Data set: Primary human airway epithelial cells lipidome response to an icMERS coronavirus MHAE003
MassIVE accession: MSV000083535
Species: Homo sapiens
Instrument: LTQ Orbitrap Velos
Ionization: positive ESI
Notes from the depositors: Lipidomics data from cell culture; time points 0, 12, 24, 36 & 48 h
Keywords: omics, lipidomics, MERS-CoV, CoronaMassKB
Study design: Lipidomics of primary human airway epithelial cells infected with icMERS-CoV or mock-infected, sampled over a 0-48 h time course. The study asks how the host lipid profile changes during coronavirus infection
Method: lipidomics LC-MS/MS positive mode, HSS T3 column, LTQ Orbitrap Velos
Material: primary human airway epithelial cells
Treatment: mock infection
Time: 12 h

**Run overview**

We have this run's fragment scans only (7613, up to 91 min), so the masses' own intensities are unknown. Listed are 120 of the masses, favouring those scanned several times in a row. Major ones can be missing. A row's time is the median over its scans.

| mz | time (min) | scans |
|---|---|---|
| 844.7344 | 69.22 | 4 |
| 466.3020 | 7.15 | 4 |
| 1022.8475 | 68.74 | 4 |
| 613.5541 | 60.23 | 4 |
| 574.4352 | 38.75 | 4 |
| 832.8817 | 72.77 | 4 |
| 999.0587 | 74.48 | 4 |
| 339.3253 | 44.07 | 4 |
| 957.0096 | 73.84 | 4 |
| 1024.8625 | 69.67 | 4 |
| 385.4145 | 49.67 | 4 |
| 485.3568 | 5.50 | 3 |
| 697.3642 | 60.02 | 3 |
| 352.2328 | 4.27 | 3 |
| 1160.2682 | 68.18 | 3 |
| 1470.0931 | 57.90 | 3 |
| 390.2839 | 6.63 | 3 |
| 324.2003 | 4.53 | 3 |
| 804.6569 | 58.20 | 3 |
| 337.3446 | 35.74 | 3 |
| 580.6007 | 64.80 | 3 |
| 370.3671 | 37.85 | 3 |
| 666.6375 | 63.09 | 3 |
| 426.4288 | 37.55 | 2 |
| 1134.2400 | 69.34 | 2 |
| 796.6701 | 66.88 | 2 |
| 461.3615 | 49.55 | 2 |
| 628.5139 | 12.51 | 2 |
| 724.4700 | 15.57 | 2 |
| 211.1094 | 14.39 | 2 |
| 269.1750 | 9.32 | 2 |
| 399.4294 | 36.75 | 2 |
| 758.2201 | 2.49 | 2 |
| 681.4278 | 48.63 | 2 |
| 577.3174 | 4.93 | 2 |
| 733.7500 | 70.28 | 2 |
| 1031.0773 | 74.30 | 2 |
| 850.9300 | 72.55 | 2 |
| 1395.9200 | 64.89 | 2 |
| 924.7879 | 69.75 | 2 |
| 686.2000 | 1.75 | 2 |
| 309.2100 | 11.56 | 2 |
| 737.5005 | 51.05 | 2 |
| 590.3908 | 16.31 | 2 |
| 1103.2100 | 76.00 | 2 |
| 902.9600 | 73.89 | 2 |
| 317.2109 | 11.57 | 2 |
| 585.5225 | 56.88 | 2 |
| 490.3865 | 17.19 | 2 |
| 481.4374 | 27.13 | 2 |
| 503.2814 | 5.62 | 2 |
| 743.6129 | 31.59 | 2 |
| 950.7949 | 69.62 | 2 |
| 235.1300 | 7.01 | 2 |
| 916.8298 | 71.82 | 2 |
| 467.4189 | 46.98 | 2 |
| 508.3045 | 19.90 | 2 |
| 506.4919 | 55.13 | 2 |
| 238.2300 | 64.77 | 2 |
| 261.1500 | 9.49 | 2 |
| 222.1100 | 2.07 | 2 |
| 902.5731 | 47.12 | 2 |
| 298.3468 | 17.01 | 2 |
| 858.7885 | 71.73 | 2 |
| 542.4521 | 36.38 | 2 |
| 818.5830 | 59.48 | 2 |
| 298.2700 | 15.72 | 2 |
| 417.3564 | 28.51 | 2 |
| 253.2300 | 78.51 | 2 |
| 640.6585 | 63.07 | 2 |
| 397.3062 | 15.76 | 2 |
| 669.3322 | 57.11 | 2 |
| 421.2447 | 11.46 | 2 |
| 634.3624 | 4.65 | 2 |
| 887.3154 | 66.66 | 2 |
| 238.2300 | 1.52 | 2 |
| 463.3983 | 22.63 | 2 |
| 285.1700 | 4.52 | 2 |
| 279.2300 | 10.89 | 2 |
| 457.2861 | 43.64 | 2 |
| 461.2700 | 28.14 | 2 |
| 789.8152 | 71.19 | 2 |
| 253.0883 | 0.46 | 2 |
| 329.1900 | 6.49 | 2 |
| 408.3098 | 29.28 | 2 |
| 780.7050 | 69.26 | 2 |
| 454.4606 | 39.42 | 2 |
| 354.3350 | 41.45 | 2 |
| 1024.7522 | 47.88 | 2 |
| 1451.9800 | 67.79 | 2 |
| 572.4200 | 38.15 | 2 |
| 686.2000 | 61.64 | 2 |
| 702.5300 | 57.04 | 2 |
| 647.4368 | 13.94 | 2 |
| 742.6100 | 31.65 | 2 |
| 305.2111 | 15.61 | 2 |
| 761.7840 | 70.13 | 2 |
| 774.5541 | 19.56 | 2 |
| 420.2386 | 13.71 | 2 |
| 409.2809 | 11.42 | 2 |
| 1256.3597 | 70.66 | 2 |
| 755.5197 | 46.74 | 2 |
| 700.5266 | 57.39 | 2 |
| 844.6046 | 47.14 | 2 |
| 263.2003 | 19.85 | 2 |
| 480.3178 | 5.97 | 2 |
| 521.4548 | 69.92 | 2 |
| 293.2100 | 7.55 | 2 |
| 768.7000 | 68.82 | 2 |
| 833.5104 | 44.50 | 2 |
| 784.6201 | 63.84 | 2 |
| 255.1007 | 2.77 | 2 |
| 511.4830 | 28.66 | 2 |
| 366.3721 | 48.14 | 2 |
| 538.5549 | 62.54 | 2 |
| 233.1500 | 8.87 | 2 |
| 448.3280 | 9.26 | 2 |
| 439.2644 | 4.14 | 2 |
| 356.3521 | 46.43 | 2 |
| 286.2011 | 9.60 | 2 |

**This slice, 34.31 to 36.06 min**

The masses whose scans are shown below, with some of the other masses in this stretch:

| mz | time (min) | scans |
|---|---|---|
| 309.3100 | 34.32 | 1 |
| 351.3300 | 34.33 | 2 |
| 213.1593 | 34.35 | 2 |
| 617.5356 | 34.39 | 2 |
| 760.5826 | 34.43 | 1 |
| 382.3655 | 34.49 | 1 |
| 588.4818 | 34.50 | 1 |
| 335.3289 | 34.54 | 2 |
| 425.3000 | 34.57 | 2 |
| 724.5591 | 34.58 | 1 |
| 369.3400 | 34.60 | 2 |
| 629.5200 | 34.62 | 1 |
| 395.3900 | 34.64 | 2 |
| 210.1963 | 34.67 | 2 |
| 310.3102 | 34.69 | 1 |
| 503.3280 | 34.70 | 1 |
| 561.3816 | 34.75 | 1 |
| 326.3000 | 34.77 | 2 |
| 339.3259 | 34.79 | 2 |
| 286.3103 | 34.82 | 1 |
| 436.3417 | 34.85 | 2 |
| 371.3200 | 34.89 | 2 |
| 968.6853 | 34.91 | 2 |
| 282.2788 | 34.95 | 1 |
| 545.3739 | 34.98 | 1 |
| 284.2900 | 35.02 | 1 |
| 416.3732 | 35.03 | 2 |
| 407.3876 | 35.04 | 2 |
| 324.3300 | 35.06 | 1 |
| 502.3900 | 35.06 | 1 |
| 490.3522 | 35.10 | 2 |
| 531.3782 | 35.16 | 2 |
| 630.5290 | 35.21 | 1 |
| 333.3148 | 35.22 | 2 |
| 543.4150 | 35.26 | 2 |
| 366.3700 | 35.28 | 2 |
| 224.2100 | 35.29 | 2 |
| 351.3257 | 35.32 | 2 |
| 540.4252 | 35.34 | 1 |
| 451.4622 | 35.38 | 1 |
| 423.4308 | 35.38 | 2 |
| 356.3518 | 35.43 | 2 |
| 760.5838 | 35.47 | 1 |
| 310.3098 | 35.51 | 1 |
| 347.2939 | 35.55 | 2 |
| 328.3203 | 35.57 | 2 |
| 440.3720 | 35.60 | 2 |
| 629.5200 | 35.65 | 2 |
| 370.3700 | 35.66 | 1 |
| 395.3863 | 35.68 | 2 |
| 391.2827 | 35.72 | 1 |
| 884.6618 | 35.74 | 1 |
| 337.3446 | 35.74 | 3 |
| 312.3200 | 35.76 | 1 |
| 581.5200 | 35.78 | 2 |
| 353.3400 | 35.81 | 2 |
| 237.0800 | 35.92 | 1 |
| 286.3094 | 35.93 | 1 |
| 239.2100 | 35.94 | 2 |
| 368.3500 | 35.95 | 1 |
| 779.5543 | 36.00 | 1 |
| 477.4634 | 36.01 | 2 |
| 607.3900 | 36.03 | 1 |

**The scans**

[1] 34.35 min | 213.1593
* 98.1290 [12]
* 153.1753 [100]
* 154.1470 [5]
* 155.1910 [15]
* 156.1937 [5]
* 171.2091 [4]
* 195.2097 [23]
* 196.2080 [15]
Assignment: Best ion formula, uncertain: C11H21N2O2+. Some main peaks are unassigned, so the spectrum may be mixed.

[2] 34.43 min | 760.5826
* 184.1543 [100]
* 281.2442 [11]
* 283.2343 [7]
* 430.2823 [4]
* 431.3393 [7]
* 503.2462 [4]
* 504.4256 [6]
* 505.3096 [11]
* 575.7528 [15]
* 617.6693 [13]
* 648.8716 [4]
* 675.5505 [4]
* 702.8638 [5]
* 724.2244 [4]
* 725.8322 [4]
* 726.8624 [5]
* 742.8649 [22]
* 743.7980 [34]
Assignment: Best ion formula, uncertain: C42H83NO8P+. This scan alone may not settle the call. Some main peaks are unassigned, so the spectrum may be mixed.

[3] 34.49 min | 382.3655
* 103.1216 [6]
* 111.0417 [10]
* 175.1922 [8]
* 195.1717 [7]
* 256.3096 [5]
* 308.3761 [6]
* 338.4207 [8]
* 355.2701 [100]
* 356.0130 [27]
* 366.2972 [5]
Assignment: Best ion formula, uncertain: C24H48NO2+. This scan alone may not settle the call. Some main peaks are unassigned, so the spectrum may be mixed.

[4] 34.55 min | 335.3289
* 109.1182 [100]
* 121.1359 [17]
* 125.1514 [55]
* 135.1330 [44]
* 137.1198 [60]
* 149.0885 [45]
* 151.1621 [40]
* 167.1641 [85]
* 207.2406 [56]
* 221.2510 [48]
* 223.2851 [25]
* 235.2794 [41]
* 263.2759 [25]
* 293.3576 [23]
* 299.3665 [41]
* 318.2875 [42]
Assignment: Ion formula C23H43O+; adduct and structure open. This scan alone may not settle the call.

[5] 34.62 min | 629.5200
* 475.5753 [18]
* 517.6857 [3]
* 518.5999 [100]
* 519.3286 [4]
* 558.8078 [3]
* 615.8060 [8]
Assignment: Likely inorganic or metal-containing ion. This scan alone may not settle the call. Estimated probability 0.75.

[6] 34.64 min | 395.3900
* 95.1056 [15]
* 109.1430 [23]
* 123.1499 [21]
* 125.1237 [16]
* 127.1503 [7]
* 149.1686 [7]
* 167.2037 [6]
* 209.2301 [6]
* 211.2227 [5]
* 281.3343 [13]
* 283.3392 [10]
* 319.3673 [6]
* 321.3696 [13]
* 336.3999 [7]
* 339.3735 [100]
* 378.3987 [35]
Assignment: Ion formula C26H51O2+; adduct and structure open. This scan alone may not settle the call. Some main peaks are unassigned, so the spectrum may be mixed.

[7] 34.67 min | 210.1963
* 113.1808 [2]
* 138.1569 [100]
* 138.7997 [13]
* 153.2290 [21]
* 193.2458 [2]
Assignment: Ion formula C12H24N3+; adduct and structure open. This scan alone may not settle the call. Some main peaks are unassigned, so the spectrum may be mixed.

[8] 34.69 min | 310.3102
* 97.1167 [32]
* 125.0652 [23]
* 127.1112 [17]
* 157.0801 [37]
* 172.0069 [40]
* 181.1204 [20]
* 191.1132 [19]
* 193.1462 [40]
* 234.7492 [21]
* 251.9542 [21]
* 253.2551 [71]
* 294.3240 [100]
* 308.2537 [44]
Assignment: Best ion formula, uncertain: C20H40NO+. This scan alone may not settle the call. Some main peaks are unassigned, so the spectrum may be mixed.

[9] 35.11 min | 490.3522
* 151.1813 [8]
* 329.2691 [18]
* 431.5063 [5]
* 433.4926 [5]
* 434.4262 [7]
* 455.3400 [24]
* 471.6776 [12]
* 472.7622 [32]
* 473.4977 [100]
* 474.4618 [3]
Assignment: Best ion formula, uncertain: C29H48NO5+. This scan alone may not settle the call. Some main peaks are unassigned, so the spectrum may be mixed.

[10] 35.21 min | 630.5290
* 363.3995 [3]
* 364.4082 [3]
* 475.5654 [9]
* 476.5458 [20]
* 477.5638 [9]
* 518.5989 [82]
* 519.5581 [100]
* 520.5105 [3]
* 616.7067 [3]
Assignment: Likely inorganic or metal-containing ion. Estimated probability 0.80.

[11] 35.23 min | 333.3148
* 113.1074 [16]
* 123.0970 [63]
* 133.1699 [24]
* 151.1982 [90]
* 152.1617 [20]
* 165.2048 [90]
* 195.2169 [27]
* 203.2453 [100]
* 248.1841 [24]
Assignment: Ion formula C23H41O+; adduct and structure open. This scan alone may not settle the call. Some main peaks are unassigned, so the spectrum may be mixed.

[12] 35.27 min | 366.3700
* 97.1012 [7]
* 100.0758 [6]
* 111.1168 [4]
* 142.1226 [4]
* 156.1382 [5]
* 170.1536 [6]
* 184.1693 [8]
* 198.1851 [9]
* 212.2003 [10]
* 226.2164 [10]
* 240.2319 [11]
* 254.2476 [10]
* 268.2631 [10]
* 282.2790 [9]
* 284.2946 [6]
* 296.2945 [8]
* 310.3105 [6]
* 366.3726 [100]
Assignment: C24H48NO+; most likely C24H47NO as [M+H]+. No structure assigned. Estimated probability 0.98. Likely class: Fatty Acyls.
Annotated peaks:
  m/z 366.3726 C24H48NO+ (precursor)
  m/z 310.3105 C20H40NO+ (C4H8 lost)
  m/z 296.2945 C19H38NO+ (C5H10 lost)
  m/z 284.2946 C18H38NO+ (C6H10 lost)
  m/z 282.2790 C18H36NO+ (C6H12 lost)
  m/z 268.2631 C17H34NO+ (C7H14 lost)
  m/z 254.2476 C16H32NO+
  m/z 240.2319 C15H30NO+
  m/z 226.2164 C14H28NO+
  m/z 212.2003 C13H26NO+
  m/z 198.1851 C12H24NO+
  m/z 184.1693 C11H22NO+
  m/z 170.1536 C10H20NO+
  m/z 156.1382 C9H18NO+
  m/z 142.1226 C8H16NO+
  m/z 111.1168 C8H15+
  m/z 100.0758 C5H10NO+
  m/z 97.1012 C7H13+

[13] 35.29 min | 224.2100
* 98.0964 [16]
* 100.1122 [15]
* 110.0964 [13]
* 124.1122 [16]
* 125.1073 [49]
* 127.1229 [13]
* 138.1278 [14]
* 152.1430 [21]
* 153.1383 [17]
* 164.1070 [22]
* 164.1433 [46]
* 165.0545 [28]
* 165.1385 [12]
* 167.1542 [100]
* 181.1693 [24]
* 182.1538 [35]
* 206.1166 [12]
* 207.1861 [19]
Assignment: Best ion formula, uncertain: C13H26N3+. This scan alone may not settle the call. Estimated probability 0.55.
Annotated peaks:
  m/z 207.1861 C13H23N2+ (NH3 lost)
  m/z 181.1693 C11H21N2+ (C2H5N lost)
  m/z 167.1542 C10H19N2+ (C3H7N lost)
  m/z 165.1385 C10H17N2+ (C3H9N lost)
  m/z 164.1433 C11H18N+ (C2H8N2 lost)
  m/z 153.1383 C9H17N2+ (C4H9N lost)
  m/z 152.1430 C10H18N+ (C3H8N2 lost)
  m/z 138.1278 C9H16N+ (C4H10N2 lost)
  m/z 127.1229 C7H15N2+ (C6H11N lost)
  m/z 125.1073 C7H13N2+ (C6H13N lost)
  m/z 124.1122 C8H14N+
  m/z 110.0964 C7H12N+
  m/z 100.1122 C6H14N+
  m/z 98.0964 C6H12N+

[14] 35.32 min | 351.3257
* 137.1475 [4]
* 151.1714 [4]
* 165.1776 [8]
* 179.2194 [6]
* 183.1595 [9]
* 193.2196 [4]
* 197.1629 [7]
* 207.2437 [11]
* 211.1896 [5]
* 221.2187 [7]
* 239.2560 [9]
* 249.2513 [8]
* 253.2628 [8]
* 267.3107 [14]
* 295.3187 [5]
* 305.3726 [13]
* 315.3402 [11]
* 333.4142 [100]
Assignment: Ion formula C23H43O2+; adduct and structure open. This scan alone may not settle the call. Some main peaks are unassigned, so the spectrum may be mixed.

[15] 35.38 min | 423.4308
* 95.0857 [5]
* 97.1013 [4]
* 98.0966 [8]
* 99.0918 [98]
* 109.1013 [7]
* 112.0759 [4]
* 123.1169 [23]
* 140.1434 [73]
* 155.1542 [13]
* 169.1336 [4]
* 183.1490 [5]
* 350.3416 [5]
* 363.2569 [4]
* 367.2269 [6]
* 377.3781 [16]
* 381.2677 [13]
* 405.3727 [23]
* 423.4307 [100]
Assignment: [M+H]+ of C27H54N2O; a weak lead is N-(2,2,6,6-tetramethylpiperidin-4-yl)octadecanamide, CCCCCCCCCCCCCCCCCC(=O)NC1CC(C)(C)NC(C)(C)C1 or something close to it. Estimated probability 0.64.
Annotated peaks:
  m/z 423.4307 C27H55N2O+ (precursor)
  m/z 377.3781 C26H49O+ (CH6N2 lost)
  m/z 350.3416 C23H44NO+ (C4H11N lost)
  m/z 183.1490 C10H19N2O+
  m/z 169.1336 C9H17N2O+
  m/z 155.1542 C9H19N2+
  m/z 140.1434 C9H18N+
  m/z 123.1169 C9H15+
  m/z 112.0759 C6H10NO+
  m/z 109.1013 C8H13+
  m/z 99.0918 C5H11N2+
  m/z 98.0966 C6H12N+
  m/z 95.0857 C7H11+

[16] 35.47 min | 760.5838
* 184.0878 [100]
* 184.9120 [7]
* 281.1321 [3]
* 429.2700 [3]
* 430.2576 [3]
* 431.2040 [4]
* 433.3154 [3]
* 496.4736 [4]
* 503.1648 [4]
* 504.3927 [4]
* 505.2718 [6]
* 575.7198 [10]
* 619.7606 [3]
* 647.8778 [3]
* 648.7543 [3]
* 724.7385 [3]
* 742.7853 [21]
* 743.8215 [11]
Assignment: Likely the lipid PC 34:1 (C42H82NO8P, [M+H]+). Estimated probability 0.89.

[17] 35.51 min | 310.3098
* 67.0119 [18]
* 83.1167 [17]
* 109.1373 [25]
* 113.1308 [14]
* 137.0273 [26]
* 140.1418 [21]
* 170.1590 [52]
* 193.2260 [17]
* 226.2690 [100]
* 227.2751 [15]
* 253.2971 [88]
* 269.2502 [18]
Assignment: Best ion formula, uncertain: C20H40NO+. Some main peaks are unassigned, so the spectrum may be mixed.

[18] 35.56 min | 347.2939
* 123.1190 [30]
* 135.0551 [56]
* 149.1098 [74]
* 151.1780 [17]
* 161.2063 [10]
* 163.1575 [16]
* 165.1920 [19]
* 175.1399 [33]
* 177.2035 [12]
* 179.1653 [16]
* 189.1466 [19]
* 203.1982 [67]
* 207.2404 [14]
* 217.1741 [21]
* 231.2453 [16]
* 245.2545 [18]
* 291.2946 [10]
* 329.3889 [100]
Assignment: Ion formula C23H39O2+; adduct and structure open. This scan alone may not settle the call. Some main peaks are unassigned, so the spectrum may be mixed.

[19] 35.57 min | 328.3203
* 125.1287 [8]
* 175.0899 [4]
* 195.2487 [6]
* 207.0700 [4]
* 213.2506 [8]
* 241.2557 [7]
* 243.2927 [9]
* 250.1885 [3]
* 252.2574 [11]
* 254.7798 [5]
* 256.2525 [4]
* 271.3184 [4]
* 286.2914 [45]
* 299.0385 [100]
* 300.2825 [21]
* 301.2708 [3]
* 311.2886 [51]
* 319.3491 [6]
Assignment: Ion formula C20H42NO2+; adduct and structure open. Some main peaks are unassigned, so the spectrum may be mixed.

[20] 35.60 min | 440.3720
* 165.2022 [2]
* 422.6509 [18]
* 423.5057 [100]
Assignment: Best ion formula, uncertain: C26H50NO4+. This scan alone may not settle the call. Some main peaks are unassigned, so the spectrum may be mixed.

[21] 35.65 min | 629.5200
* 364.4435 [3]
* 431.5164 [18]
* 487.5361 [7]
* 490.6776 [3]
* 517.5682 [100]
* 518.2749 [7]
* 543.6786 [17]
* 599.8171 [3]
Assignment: Likely inorganic or metal-containing ion. This scan alone may not settle the call. Estimated probability 0.78.

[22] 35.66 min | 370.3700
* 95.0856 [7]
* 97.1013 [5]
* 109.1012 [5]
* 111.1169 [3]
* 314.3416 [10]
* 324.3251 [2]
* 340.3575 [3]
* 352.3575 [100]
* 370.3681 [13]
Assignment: [M+H]+ of C23H47NO2; a weak lead is 3-hydroxyoctadecanoyl amylamine, CCCCCCCCCCCCCCCC(O)CC(=O)NCCCCC or something close to it. Estimated probability 0.61.
Annotated peaks:
  m/z 370.3681 C23H48NO2+ (precursor)
  m/z 352.3575 C23H46NO+ (H2O lost)
  m/z 314.3416 C20H44NO+ (C3H4O lost)
  m/z 109.1012 C8H13+
  m/z 97.1013 C7H13+
  m/z 95.0856 C7H11+

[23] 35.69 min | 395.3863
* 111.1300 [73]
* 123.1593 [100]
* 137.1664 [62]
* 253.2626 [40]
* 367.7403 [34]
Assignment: Best ion formula, uncertain: C26H51O2+. This scan alone may not settle the call. Some main peaks are unassigned, so the spectrum may be mixed.

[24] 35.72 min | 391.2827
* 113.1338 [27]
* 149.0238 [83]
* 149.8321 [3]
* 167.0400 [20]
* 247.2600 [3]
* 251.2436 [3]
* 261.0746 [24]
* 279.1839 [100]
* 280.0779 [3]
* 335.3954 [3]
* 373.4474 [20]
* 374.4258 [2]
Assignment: C24H39O4+; most likely C24H38O4 as [M+H]+. No structure assigned. Some main peaks are unassigned, so the spectrum may be mixed.

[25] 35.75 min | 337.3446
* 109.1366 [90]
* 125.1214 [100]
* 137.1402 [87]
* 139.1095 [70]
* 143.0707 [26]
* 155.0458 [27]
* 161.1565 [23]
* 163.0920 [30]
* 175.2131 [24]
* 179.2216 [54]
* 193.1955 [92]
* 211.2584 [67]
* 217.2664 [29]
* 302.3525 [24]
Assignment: Ion formula C23H45O+; adduct and structure open. This scan alone may not settle the call. Some main peaks are unassigned, so the spectrum may be mixed.

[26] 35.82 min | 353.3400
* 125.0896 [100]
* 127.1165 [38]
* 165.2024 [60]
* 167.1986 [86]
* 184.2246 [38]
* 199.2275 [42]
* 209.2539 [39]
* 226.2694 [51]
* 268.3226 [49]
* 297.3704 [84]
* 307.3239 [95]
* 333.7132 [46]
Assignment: Ion formula C23H45O2+; adduct and structure open. This scan alone may not settle the call. Some main peaks are unassigned, so the spectrum may be mixed.

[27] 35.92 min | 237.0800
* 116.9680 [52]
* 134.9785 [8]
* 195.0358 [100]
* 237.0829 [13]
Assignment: Likely inorganic or metal-containing ion. Estimated probability 0.93.

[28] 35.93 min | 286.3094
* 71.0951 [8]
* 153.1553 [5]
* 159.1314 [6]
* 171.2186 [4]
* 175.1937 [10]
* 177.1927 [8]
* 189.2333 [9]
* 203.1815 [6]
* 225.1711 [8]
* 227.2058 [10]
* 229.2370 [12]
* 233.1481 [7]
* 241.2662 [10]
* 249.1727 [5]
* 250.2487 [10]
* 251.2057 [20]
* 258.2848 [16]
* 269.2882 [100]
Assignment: Best ion formula, uncertain: C18H40NO+. Some main peaks are unassigned, so the spectrum may be mixed.

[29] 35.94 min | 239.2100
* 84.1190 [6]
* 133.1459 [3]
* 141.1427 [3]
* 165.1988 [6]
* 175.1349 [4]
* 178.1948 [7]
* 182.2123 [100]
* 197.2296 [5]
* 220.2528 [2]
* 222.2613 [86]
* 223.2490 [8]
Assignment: Ion formula C14H27N2O+; adduct and structure open. This scan alone may not settle the call. Some main peaks are unassigned, so the spectrum may be mixed.

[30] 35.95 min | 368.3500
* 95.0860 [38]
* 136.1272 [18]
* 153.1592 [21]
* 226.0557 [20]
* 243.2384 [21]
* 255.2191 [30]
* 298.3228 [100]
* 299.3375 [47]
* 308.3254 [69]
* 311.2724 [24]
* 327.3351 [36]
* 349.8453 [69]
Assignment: Best ion formula, uncertain: C23H46NO2+. This scan alone may not settle the call. Some main peaks are unassigned, so the spectrum may be mixed.

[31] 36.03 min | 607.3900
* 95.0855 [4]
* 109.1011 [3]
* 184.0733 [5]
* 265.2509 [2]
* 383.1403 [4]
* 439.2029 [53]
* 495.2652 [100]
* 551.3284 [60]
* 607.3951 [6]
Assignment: C38H56O4P+; most likely C38H55O4P as [M+H]+. No structure assigned. Estimated probability 0.86.
Structure candidates for C38H55O4P [M+H]+, most likely first:
  16% CC(C)(C)c1ccc(OP(=O)(Oc2ccc(C(C)(C)C)cc2C(C)(C)C)Oc2ccc(C(C)(C)C)cc2C(C)(C)C)cc1 (in silico)
  4% (2-tert-butylphenyl) bis(2,4-ditert-butylphenyl) phosphate, CC(C)(C)c1ccc(OP(=O)(Oc2ccccc2C(C)(C)C)Oc2ccc(C(C)(C)C)cc2C(C)(C)C)c(C(C)(C)C)c1
  80% other
Annotated peaks:
  m/z 607.3951 C38H56O4P+ (precursor)
  m/z 551.3284 C34H48O4P+ (C4H8 lost)
  m/z 495.2652 C30H40O4P+
  m/z 439.2029 C26H32O4P+

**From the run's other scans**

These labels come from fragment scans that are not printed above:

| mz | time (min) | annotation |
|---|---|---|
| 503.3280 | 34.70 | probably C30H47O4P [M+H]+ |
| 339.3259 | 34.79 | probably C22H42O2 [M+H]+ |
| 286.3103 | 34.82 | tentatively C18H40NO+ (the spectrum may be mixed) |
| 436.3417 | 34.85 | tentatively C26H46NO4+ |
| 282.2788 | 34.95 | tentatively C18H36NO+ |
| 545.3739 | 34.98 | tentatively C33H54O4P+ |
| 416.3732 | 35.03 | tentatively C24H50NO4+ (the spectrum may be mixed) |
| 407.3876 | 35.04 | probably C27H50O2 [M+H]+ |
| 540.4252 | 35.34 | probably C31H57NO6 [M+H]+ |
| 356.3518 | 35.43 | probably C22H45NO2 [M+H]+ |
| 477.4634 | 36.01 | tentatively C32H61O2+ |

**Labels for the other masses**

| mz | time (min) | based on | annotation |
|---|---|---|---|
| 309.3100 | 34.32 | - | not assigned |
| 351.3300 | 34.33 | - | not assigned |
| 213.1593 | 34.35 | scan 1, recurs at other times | tentatively C11H21N2O2+ (the spectrum may be mixed) (perhaps background, or a peak's tail) |
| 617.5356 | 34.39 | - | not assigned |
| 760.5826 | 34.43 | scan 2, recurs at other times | tentatively C42H83NO8P+ (the spectrum may be mixed) (perhaps background, or a peak's tail) |
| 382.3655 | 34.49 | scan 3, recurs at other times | tentatively C24H48NO2+ (the spectrum may be mixed) (perhaps background, or a peak's tail) |
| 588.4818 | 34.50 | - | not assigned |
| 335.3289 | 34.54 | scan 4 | probably C23H43O+ |
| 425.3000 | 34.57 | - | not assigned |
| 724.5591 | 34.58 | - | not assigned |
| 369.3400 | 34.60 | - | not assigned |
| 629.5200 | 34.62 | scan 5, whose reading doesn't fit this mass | not assigned |
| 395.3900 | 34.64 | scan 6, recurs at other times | probably C26H51O2+ (the spectrum may be mixed) (perhaps background, or a peak's tail) |
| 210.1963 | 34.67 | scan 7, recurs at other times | probably C12H24N3+ (the spectrum may be mixed) (perhaps background, or a peak's tail) |
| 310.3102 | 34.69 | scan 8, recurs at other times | tentatively C20H40NO+ (the spectrum may be mixed) (perhaps background, or a peak's tail) |
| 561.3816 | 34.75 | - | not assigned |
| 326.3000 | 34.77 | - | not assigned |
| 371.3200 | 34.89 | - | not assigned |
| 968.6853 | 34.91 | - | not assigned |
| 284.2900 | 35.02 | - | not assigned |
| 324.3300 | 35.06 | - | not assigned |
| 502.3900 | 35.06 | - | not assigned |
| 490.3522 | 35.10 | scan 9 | tentatively C29H48NO5+ (the spectrum may be mixed) |
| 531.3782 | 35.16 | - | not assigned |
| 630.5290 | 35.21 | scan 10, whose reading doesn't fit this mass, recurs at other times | not assigned (perhaps background, or a peak's tail) |
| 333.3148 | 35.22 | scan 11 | probably C23H41O+ (the spectrum may be mixed) |
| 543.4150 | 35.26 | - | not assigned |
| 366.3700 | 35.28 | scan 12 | probably C24H47NO [M+H]+ |
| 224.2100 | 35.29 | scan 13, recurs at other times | tentatively C13H26N3+ (perhaps background, or a peak's tail) |
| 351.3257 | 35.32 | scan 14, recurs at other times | probably C23H43O2+ (the spectrum may be mixed) (perhaps background, or a peak's tail) |
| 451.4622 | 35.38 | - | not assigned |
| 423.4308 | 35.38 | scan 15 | tentatively N-(2,2,6,6-tetramethylpiperidin-4-yl)octadecanamide or an isomer, C27H54N2O [M+H]+, usually a lab contaminant |
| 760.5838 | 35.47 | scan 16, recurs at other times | likely PC 34:1, C42H82NO8P [M+H]+ (perhaps background, or a peak's tail) |
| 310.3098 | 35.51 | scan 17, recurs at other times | tentatively C20H40NO+ (the spectrum may be mixed) (perhaps background, or a peak's tail) |
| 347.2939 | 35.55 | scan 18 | probably C23H39O2+ (the spectrum may be mixed) |
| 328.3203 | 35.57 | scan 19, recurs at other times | probably C20H42NO2+ (the spectrum may be mixed) (perhaps background, or a peak's tail) |
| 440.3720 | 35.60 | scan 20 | tentatively C26H50NO4+ (the spectrum may be mixed) |
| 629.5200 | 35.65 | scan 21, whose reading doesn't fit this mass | not assigned |
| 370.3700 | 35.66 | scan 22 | tentatively 3-hydroxyoctadecanoyl amylamine or an isomer, C23H47NO2 [M+H]+ |
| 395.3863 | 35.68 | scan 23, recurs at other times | tentatively C26H51O2+ (the spectrum may be mixed) (perhaps background, or a peak's tail) |
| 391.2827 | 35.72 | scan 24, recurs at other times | probably C24H38O4 [M+H]+ (the spectrum may be mixed) (perhaps background, or a peak's tail) |
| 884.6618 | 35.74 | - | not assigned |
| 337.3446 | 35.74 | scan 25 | probably C23H45O+ (the spectrum may be mixed) |
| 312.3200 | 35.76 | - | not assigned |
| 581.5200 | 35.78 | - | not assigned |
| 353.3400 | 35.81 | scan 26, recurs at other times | probably C23H45O2+ (the spectrum may be mixed) (perhaps background, or a peak's tail) |
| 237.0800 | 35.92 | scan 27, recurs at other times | probably an inorganic or metal-containing ion (perhaps background, or a peak's tail) |
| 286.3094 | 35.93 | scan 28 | tentatively C18H40NO+ (the spectrum may be mixed) |
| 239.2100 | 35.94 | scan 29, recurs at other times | probably C14H27N2O+ (the spectrum may be mixed) (perhaps background, or a peak's tail) |
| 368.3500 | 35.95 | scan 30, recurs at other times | tentatively C23H46NO2+ (the spectrum may be mixed) (perhaps background, or a peak's tail) |
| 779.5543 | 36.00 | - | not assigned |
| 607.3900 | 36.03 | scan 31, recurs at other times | probably C38H55O4P [M+H]+ (perhaps background, or a peak's tail) |